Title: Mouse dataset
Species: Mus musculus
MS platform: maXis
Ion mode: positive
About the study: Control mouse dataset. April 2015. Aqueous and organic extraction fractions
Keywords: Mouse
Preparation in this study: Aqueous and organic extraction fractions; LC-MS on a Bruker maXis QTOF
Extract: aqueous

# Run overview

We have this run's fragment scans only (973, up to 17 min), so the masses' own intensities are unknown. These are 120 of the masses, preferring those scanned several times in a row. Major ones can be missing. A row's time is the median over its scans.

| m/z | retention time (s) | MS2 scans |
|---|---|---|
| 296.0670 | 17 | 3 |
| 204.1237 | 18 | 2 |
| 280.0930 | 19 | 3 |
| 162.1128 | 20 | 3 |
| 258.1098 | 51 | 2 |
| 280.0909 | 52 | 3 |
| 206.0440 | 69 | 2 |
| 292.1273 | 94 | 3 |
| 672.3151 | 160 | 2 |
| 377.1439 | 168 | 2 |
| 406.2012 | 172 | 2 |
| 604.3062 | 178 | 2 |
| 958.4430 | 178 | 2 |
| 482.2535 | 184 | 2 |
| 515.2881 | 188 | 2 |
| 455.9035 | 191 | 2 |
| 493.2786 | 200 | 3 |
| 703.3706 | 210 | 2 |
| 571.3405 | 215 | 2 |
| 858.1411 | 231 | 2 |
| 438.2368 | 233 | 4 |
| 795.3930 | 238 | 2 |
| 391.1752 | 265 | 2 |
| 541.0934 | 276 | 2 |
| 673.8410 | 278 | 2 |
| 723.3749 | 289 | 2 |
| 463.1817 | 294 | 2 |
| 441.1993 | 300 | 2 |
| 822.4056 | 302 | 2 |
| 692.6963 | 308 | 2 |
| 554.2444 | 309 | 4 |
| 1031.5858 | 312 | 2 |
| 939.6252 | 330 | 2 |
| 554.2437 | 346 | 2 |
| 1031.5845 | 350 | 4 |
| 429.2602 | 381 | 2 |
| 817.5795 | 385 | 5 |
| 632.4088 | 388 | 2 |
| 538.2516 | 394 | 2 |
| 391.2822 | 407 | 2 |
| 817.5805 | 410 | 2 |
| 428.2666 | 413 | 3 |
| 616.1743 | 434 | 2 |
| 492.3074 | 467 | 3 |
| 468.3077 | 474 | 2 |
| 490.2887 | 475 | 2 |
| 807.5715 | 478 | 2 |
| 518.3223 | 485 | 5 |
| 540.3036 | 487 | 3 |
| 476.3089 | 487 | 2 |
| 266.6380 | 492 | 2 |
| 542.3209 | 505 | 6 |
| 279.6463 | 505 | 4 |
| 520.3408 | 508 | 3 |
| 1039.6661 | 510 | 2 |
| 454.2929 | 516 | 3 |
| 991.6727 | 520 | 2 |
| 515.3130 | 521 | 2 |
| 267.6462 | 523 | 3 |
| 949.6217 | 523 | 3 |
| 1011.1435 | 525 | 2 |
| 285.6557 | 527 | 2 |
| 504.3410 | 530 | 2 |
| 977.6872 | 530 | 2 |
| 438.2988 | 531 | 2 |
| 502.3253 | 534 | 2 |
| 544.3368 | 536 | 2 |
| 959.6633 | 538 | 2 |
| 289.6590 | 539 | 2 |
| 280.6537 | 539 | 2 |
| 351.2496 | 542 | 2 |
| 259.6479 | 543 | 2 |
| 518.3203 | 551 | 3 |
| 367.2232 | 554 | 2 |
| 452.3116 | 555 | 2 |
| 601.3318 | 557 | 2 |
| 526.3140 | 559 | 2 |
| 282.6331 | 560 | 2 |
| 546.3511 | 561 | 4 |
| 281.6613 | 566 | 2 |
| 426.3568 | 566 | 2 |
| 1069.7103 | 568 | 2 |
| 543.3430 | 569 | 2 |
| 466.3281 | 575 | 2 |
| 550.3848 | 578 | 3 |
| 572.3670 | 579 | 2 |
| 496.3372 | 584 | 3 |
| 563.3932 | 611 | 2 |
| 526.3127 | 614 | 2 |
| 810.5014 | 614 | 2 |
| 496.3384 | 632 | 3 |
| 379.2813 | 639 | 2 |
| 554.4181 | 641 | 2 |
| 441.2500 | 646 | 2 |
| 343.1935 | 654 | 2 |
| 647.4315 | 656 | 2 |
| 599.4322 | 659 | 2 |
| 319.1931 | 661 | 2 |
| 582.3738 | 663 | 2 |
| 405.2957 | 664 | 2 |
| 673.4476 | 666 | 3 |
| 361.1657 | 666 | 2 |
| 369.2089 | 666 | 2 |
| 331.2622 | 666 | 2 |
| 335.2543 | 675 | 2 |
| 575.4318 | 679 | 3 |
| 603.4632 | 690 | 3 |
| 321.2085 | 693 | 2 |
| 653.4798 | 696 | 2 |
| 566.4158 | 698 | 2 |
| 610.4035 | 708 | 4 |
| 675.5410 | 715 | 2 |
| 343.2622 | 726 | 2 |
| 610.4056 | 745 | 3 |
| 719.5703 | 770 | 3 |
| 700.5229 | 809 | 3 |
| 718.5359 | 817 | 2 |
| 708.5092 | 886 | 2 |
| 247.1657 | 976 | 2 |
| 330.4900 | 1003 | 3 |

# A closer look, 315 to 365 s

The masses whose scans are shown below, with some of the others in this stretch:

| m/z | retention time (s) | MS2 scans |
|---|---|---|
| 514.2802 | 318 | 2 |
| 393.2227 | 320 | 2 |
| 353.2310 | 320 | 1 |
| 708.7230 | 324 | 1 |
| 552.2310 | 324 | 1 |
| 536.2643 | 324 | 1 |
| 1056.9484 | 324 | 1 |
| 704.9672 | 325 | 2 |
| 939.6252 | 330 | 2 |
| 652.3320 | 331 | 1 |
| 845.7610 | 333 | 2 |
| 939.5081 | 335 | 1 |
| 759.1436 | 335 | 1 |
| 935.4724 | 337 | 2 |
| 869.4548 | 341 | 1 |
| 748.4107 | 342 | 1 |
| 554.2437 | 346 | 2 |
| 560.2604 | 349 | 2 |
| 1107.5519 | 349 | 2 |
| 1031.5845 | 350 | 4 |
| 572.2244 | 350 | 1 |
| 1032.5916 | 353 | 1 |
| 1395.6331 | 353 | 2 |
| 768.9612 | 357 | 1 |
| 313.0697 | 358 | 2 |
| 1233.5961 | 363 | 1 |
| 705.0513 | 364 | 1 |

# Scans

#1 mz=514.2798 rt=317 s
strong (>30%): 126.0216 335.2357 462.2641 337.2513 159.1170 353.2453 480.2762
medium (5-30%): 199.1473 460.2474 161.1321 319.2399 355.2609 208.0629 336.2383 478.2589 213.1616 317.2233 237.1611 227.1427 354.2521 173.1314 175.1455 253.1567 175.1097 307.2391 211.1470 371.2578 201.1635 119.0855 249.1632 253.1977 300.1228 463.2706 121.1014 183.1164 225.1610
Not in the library, but it fragments like taurohyocholic acid (CC(CCC(=O)NCCS(=O)(=O)O)C1CCC2C3C(O)C(O)C4CC(O)CCC4(C)C3CCC12C) offset by -2.0157 = -H2. Ion C26H44NO7S+, neutral C26H43NO7S. The link is tentative.
Fragment ions: 119.0855: C9H11+; 126.0216: C2H8NO3S+; 159.1170: C12H15+; 161.1321: C12H17+; 173.1314: C13H17+; 183.1164: C14H15+; 199.1473: C15H19+; 208.0629: C7H14NO4S+; 211.1470: C16H19+; 227.1427: C16H19O+; 307.2391: C23H31+; 317.2233: C24H29+; 319.2399: C24H31+; 335.2357: C24H31O+; 337.2513: C24H33O+; 353.2453: C24H33O2+; 354.2521: C24H34O2+•; 355.2609: C24H35O2+; 478.2589: C26H40NO5S+ (2 H2O lost)

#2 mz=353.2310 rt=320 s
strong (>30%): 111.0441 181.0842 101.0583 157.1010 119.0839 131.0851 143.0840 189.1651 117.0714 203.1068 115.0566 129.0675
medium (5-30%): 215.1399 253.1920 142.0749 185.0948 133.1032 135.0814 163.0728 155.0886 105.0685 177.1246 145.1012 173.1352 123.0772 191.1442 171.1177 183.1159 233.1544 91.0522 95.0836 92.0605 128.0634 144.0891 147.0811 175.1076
Composition C20H33O5+; not identified further. A better scan would help confirm this.

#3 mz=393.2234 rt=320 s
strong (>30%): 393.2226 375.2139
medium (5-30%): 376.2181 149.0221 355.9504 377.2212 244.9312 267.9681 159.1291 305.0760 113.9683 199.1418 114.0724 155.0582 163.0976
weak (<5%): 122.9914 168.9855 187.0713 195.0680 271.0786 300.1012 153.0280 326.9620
Ion C20H34NaO6+, likely [M+Na]+ of C20H34O6; structure open. Estimated probability 0.71.
Fragment ions: 149.0221: C8H5O3+; 187.0713: C10H12NaO2+; 375.2139: C20H32NaO5+ (H2O lost); 393.2226: C20H34NaO6+ (precursor)
Ranked candidates for C20H34O6 [M+Na]+: 6-keto-PGF1a, CCCCCC(O)C=CC1C(O)CC(O)C1CC(=O)CCCCC(=O)O, p=23%; something else, p=77%

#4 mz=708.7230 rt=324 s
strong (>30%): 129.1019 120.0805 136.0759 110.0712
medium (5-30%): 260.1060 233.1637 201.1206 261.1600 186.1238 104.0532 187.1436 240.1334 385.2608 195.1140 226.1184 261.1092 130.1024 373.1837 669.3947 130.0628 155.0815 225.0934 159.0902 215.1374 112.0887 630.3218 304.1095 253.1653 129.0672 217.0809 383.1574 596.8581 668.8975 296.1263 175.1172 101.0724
By mass alone: 136.0759 C8H10NO+, 120.0805 C8H10N+.

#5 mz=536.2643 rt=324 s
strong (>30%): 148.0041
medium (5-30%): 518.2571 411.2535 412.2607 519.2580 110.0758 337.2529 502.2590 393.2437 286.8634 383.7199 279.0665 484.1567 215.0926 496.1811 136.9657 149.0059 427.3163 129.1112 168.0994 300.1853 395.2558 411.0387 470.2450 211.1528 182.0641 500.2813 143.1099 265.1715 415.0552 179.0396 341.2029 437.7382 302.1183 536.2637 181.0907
Ion C26H43NNaO7S+, likely [M+Na]+ of C26H43NO7S; structure open. Estimated probability 0.97.
Fragment ions: 136.9657: C4H2NaO2S+; 148.0041: C2H7NNaO3S+; 168.0994: C7H15NNaO2+; 519.2580: C26H42NNaO6S+•; 536.2637: C26H43NNaO7S+ (precursor)
Ranked candidates for C26H43NO7S [M+Na]+: 7-oxo-taurodeoxycholate, CC(CCC(=O)NCCS(=O)(=O)O)C1CCC2C3C(=O)CC4CC(O)CCC4(C)C3CC(O)C12C, p=16%; CC(CCC(=O)NCCS(=O)(=O)O)C1CCC2C3C(OO)C=C4CC(O)CCC4(C)C3CCC12C (in silico), p=3%; something else, p=81%

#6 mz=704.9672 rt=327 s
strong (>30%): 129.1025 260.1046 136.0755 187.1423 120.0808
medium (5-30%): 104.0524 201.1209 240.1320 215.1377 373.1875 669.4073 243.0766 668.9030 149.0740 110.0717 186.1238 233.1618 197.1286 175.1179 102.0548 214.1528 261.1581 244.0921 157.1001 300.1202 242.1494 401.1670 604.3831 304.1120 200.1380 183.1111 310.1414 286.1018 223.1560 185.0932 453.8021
By mass alone: 157.1001 C12H13+, 129.1025 C6H13N2O+, 120.0808 C8H10N+, 102.0548 C4H8NO2+.

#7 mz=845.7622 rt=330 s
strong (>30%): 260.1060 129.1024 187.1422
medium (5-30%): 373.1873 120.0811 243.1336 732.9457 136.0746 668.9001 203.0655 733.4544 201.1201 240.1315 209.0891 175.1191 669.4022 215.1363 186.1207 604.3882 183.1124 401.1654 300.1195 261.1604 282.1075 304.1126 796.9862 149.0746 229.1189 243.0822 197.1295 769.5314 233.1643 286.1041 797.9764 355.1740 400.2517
By mass alone: 129.1024 C6H13N2O+, 120.0811 C8H10N+.

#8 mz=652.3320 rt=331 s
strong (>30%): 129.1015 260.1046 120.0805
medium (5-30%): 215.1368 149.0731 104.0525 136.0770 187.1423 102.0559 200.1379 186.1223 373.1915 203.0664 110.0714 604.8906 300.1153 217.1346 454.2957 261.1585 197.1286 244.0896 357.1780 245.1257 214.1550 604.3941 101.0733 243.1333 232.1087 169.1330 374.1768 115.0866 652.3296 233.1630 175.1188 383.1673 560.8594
By mass alone: 120.0805 C8H10N+, 115.0866 C5H11N2O+.

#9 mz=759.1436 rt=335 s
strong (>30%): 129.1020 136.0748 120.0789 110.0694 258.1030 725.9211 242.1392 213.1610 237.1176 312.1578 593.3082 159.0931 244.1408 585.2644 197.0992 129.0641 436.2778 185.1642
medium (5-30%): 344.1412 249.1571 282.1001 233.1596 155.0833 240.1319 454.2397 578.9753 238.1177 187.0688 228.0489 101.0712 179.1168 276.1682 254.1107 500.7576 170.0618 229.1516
By mass alone: 101.0712 C4H9N2O+.

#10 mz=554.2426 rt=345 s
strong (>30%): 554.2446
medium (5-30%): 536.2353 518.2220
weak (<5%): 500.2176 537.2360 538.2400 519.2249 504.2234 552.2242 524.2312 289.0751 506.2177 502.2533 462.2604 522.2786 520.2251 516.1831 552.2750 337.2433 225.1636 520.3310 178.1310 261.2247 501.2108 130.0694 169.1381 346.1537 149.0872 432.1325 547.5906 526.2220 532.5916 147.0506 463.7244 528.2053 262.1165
Precursor ion composition C27H34FN7O3P+; no structure assigned.
Fragment ions: 169.1381: C11H18F+; 554.2446: C27H34FN7O3P+ (precursor)

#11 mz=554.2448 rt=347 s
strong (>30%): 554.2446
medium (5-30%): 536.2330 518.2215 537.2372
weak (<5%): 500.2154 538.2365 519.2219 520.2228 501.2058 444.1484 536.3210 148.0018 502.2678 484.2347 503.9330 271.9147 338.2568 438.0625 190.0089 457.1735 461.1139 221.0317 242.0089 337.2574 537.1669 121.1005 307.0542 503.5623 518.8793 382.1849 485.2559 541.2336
Mass differences fit H2O to 536.2330, 2 H2O to 518.2215, 3 H2O to 500.2154.

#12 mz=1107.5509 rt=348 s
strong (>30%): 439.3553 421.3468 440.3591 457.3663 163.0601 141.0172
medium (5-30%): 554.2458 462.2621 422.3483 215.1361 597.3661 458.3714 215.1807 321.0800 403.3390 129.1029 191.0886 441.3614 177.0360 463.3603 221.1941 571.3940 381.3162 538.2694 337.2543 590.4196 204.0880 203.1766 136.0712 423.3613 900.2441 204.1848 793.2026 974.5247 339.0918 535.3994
By mass alone: 129.1029 C6H13N2O+. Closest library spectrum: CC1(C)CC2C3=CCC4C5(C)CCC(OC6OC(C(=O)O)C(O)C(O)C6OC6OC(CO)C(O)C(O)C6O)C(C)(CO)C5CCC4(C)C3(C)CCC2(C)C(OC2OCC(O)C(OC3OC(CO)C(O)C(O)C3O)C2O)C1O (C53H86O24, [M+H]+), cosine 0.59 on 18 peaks; too weak to name it.

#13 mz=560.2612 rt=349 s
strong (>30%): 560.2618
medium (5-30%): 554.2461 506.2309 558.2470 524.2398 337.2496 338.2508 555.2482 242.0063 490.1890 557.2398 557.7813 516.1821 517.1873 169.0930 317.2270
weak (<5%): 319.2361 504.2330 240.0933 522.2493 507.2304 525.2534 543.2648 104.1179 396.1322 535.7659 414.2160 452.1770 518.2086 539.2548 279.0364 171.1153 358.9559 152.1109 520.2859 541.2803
Mass differences fit 2 H2O to 524.2398, 3 H2O to 506.2309. By mass alone: 104.1179 C4H14N3+.

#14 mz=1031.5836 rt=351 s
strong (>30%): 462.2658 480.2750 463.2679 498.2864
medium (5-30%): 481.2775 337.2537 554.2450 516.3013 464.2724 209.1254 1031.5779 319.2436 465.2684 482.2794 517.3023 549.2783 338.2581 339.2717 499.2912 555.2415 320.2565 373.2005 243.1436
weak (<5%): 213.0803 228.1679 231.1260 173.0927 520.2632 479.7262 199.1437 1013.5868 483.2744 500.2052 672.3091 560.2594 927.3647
Composition C52H91N2O14S2+; not identified further. Estimated probability 1.00. Likely class: Steroids and steroid derivatives.
Fragment ions: 173.0927: C7H13N2O3+; 199.1437: C10H19N2O2+; 319.2436: C21H35S+; 320.2565: C20H34NO2+; 339.2717: C21H39OS+; 1031.5779: C52H91N2O14S2+ (precursor)

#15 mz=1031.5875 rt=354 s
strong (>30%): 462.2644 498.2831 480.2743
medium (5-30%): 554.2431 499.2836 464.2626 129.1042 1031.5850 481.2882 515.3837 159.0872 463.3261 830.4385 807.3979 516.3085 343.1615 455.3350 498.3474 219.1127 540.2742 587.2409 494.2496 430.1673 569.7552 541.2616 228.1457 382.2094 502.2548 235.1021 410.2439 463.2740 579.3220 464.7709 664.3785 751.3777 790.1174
Tentative composition C52H91N2O14S2+. Estimated probability 0.88.
Fragment ions: 219.1127: C12H15N2O2+; 516.3085: C33H42NO4+; 807.3979: C39H67O13S2+; 1031.5850: C52H91N2O14S2+ (precursor)

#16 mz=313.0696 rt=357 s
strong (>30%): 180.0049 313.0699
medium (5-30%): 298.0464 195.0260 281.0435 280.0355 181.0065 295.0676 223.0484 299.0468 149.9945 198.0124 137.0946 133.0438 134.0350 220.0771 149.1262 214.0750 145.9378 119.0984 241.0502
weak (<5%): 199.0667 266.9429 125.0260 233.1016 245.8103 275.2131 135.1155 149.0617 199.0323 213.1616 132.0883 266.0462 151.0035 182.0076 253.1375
Composition C17H13O6+; not identified further. Estimated probability 0.99.
Fragment ions: 241.0502: C14H9O4+ (C3H4O2 lost); 281.0435: C16H9O5+ (CH4O lost); 298.0464: C16H10O6+•; 313.0699: C17H13O6+ (precursor)
Ranked candidates for C17H12O6 [M+H]+: Betavulgarin, COc1c2c(cc3occ(-c4ccccc4O)c(=O)c13)OCO2, p=27%; Irisone A, COc1ccccc1-c1coc2cc3c(c(O)c2c1=O)OCO3, p=8%; something else, p=65%

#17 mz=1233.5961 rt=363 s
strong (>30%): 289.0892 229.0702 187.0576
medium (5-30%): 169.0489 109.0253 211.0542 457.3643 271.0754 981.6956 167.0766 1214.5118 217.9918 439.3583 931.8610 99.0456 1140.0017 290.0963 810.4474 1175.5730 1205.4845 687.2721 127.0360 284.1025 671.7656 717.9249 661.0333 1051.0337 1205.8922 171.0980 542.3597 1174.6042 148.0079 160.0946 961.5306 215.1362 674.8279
Ion C59H93O27+, likely [M+H]+ of C59H92O27; structure open. Estimated probability 0.85. Likely class: Organooxygen compounds. A better scan would help confirm this.
Fragment ions: 169.0489: C8H9O4+; 229.0702: C10H13O6+; 271.0754: C19H11O2+; 284.1025: C17H16O4+•; 289.0892: C12H17O8+; 439.3583: C30H47O2+; 457.3643: C30H49O3+; 961.5306: C48H81O19+; 1175.5730: C57H91O25+ (C2H2O2 lost)
Ranked candidates for C59H92O27 [M+H]+: CC(=O)OCC1OC(OC2C(O)COC(OC3C(O)C(C)(C)CC4C5=CCC6C7(C)CCC(OC8OC(C(=O)O)C(O)C(O)C8OC8OC(CO)C(O)C(O)C8O)C(C)(CO)C7CCC6(C)C5(C)CCC43C)C2O)C(O)C(OC(C)=O)C1OC(C)=O (in silico), p=9%; CC(=O)OCC1OC(OC2C(O)COC(OC3C(O)C(C)(C)CC4C5=CCC6C7(C)CCC(OC8OC(C(=O)O)C(O)C(O)C8OC8OC(CO)C(O)C(O)C8O)C(C)(CO)C7CCC6(C)C5(C)CCC43C)C2O)C(OC(C)=O)C(OC(C)=O)C1O (in silico), p=4%; something else, p=87%

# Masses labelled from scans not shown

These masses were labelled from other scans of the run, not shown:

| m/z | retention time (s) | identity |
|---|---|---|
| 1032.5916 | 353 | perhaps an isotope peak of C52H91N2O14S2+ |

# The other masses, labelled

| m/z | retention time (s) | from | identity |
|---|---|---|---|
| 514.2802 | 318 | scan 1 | C26H44NO7S+ |
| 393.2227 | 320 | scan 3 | probably C20H34O6 [M+Na]+ |
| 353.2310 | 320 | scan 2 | probably C20H33O5+ |
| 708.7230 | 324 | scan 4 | no label |
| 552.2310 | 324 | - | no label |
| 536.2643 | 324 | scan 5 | probably C26H43NO7S [M+Na]+ |
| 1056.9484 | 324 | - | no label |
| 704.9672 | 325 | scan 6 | no label |
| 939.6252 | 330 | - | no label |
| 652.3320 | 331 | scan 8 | no label |
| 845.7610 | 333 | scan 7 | no label |
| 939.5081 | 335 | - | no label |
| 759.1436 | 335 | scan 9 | no label |
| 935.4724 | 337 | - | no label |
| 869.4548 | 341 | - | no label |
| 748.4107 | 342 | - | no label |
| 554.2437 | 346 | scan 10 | C27H34FN7O3P+ |
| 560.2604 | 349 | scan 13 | no label |
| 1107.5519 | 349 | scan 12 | no label |
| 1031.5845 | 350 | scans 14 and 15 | C52H91N2O14S2+ |
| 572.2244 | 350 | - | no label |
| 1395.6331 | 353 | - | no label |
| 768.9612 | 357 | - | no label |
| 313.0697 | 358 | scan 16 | C17H13O6+ |
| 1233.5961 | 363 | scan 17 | probably C59H92O27 [M+H]+ |
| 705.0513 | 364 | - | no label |